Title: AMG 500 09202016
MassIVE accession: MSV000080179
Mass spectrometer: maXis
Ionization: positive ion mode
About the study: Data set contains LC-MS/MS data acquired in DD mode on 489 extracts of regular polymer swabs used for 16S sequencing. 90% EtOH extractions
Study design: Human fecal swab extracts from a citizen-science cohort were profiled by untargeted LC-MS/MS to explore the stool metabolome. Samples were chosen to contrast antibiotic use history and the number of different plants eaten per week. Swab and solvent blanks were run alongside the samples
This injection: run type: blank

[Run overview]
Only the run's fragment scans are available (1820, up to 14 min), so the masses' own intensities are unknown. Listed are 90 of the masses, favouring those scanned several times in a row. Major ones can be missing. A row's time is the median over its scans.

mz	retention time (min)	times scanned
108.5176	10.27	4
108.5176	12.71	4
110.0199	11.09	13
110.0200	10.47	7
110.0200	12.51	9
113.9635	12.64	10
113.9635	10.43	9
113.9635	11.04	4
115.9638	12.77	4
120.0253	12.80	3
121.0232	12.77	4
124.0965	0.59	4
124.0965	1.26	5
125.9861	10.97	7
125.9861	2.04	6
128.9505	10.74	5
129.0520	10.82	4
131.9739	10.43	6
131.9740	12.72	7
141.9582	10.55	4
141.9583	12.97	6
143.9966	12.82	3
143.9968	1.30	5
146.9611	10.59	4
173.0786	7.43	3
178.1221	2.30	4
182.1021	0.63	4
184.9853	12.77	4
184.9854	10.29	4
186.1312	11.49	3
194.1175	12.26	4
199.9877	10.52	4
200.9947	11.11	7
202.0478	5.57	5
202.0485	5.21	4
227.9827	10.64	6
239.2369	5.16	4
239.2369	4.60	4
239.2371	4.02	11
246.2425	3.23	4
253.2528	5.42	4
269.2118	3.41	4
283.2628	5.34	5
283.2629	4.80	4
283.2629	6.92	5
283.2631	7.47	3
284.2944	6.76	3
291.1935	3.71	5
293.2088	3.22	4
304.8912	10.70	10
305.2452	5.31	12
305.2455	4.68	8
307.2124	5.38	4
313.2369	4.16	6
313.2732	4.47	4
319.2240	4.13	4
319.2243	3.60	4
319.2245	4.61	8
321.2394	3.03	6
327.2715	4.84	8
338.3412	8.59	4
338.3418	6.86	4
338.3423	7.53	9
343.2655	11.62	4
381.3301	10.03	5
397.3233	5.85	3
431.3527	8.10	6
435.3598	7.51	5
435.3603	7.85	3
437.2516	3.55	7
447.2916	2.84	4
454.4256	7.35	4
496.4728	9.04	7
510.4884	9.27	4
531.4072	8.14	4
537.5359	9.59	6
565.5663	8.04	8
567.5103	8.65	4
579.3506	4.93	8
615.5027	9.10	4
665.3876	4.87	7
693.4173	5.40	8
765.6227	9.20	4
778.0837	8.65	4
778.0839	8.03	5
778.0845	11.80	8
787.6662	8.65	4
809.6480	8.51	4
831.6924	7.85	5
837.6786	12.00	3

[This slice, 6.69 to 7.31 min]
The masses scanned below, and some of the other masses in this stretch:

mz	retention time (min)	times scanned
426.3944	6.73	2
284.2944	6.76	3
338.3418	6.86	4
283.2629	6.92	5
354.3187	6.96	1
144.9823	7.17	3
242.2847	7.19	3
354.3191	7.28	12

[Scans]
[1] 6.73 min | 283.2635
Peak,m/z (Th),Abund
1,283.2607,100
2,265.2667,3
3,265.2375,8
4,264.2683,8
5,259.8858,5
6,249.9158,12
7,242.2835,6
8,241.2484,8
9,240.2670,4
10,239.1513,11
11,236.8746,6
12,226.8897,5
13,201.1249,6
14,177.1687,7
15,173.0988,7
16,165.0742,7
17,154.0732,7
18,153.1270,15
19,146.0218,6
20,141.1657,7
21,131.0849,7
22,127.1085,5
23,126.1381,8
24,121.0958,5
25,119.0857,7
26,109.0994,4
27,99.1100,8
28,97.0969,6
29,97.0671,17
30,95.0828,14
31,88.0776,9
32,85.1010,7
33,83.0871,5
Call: Ion formula probably C18H35O2+.

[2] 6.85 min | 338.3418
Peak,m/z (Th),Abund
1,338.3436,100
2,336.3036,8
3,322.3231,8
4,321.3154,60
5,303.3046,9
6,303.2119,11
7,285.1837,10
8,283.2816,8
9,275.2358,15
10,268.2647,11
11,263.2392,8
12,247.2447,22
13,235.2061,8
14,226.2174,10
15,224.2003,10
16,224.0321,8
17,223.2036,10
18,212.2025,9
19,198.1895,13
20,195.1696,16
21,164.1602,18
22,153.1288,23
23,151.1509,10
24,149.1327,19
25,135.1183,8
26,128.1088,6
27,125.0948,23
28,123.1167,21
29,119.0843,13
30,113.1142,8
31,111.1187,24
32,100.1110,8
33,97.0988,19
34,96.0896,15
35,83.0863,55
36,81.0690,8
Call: A weak lead: FA 22:1 amide, C22H43NO, [M+H]+.

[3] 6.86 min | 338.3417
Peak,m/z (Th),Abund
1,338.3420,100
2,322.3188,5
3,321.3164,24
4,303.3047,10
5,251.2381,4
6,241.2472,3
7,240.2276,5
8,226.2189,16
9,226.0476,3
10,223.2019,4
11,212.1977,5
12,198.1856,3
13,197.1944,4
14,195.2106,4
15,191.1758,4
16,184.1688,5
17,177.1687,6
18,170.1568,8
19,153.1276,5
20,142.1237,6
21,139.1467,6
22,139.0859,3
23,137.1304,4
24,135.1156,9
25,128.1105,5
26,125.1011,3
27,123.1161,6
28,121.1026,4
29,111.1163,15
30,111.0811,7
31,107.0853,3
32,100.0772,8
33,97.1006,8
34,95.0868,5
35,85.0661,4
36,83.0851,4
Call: Probably FA 22:1 amide, C22H43NO, as [M+H]+.

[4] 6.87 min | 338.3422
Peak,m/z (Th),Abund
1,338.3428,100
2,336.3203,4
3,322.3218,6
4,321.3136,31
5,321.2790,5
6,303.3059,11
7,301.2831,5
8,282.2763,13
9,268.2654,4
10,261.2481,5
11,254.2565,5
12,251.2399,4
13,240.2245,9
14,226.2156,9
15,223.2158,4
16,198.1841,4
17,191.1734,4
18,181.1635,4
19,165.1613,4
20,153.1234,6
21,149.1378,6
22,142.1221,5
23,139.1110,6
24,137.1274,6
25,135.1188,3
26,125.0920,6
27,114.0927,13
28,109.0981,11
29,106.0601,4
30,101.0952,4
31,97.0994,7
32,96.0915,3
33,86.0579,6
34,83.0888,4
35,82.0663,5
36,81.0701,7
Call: Probably FA 22:1 amide, C22H43NO, as [M+H]+.

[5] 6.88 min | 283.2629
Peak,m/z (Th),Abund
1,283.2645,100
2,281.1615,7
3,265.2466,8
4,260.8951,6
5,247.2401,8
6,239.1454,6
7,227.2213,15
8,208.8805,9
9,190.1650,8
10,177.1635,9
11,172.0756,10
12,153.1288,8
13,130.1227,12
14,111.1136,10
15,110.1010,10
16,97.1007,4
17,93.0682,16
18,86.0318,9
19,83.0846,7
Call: Ion formula probably C18H35O2+.

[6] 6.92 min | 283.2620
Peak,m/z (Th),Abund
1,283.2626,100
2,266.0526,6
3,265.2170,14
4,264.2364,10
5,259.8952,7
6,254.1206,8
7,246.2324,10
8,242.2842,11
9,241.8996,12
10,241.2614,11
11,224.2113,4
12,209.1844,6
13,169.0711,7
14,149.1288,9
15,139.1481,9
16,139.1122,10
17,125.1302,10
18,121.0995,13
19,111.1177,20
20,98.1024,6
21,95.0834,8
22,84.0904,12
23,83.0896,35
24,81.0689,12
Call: Ion formula C18H35O2+; adduct and structure open. This scan alone may not settle the call.

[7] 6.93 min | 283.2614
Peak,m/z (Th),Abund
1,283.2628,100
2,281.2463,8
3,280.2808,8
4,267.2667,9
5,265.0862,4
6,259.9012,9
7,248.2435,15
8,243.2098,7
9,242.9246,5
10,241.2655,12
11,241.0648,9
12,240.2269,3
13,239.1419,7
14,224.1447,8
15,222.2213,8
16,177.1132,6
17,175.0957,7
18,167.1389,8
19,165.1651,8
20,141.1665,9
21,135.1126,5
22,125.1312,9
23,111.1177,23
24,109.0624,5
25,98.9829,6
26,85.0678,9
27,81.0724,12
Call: Ion formula C18H35O2+; adduct and structure open. This scan alone may not settle the call.

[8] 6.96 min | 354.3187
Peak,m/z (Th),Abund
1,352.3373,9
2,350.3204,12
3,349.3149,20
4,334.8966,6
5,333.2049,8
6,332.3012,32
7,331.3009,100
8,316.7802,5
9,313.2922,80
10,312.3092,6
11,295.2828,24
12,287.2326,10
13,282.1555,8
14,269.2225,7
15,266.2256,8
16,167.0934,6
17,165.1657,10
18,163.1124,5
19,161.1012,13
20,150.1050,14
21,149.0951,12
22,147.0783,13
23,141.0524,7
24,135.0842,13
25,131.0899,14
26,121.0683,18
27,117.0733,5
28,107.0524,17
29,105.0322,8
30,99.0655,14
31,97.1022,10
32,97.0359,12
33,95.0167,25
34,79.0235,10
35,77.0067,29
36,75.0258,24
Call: By mass alone: 99.0655 C3H7N4+.

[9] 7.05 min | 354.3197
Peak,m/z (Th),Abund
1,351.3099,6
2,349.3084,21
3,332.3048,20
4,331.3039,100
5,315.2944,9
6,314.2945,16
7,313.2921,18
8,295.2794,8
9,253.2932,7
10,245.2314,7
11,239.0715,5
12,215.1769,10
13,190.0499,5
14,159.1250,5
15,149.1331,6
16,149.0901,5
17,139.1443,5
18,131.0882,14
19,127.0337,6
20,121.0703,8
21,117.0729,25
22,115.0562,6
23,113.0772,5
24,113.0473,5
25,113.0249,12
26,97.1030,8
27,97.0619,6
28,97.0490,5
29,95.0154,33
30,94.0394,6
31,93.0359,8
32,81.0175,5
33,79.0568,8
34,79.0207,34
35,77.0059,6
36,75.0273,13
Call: By mass alone: 149.1331 C11H17+, 94.0394 C4H4N3+.

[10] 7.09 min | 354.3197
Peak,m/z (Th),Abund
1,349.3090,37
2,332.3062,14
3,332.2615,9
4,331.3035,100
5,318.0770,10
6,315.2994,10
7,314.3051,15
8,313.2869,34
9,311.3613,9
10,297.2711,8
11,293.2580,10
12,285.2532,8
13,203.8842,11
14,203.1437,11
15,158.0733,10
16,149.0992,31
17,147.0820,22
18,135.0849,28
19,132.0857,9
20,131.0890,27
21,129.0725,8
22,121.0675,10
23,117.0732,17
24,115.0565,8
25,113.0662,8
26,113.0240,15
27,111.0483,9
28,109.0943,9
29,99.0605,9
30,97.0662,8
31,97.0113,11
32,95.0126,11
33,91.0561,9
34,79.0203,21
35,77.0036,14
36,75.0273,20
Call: By mass alone: 113.0240 C5H5O3+, 95.0126 C5H3O2+.

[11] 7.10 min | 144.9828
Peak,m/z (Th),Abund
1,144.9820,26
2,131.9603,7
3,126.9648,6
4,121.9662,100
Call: Likely inorganic or metal-containing ion. Estimated probability 0.80.

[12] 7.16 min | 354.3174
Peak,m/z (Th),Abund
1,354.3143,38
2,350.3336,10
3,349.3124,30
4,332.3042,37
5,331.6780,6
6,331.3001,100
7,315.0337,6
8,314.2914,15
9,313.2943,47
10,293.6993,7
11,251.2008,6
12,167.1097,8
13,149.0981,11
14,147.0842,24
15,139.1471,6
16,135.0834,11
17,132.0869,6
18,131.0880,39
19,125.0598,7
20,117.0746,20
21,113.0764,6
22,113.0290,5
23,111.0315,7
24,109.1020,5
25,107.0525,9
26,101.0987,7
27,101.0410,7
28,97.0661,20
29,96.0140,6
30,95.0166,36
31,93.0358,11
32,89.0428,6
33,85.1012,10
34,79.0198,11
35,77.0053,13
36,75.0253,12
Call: By mass alone: 139.1471 C10H19+, 125.0598 C7H9O2+, 109.1020 C8H13+, 85.1012 C6H13+.

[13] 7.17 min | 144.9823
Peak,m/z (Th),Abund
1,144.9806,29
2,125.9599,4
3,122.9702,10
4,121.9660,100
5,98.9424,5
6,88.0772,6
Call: Ion formula probably C5H2N2NaS+. This scan alone may not settle the call. Some main peaks are unassigned, so the spectrum may be mixed.

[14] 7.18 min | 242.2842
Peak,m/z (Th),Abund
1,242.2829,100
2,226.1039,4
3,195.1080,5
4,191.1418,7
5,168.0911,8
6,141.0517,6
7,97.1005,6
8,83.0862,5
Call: Ion formula probably C16H36N+.

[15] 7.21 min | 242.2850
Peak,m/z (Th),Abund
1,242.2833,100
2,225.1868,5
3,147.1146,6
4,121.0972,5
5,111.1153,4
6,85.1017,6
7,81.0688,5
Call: Ion formula probably C16H36N+.

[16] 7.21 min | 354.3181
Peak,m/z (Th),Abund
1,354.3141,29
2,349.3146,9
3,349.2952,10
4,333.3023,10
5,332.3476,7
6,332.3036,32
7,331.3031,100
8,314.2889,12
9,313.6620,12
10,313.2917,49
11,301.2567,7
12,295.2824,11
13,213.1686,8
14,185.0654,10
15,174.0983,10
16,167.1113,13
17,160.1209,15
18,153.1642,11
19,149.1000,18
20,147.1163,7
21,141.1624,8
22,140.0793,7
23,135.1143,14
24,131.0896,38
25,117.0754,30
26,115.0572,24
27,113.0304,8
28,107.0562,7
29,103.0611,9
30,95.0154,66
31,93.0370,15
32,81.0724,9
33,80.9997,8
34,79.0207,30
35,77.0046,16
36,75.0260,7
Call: By mass alone: 153.1642 C11H21+, 147.1163 C11H15+.

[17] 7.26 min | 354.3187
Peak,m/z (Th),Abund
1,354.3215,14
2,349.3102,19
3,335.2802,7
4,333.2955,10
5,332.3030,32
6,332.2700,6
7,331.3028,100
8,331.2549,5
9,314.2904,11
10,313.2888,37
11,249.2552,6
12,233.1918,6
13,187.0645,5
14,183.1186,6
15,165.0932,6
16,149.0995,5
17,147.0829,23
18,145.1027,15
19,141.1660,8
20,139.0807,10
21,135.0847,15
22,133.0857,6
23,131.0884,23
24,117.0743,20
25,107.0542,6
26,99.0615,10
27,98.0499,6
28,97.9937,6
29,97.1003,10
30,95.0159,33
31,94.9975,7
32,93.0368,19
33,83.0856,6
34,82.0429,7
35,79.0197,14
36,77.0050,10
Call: By mass alone: 97.1003 C7H13+, 83.0856 C6H11+.

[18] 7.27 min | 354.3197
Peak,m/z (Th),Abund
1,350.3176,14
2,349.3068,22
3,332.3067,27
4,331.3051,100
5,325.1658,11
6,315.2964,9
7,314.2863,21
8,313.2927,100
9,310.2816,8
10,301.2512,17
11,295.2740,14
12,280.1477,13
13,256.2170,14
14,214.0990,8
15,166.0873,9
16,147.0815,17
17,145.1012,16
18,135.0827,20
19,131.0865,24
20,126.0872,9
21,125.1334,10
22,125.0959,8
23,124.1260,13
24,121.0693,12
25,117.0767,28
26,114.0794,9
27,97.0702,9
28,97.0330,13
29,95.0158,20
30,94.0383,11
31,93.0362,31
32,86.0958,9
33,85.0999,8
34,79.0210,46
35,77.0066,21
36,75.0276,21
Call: By mass alone: 145.1012 C11H13+, 86.0958 C5H12N+.

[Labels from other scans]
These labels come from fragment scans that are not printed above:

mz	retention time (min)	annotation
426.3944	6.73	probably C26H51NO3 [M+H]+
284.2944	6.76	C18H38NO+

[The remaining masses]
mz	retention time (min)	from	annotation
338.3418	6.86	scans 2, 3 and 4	likely FA 22:1 amide, C22H43NO [M+H]+, usually a lab contaminant
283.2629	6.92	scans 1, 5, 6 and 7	tentatively C18H35O2+
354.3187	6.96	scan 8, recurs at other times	unlabelled (perhaps background, or a peak's tail)
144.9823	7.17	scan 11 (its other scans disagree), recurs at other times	probably an inorganic or metal-containing ion (perhaps background, or a peak's tail)
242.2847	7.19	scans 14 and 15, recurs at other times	tentatively C16H36N+ (perhaps background, or a peak's tail)
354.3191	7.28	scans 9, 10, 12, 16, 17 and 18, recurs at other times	unlabelled (perhaps background, or a peak's tail)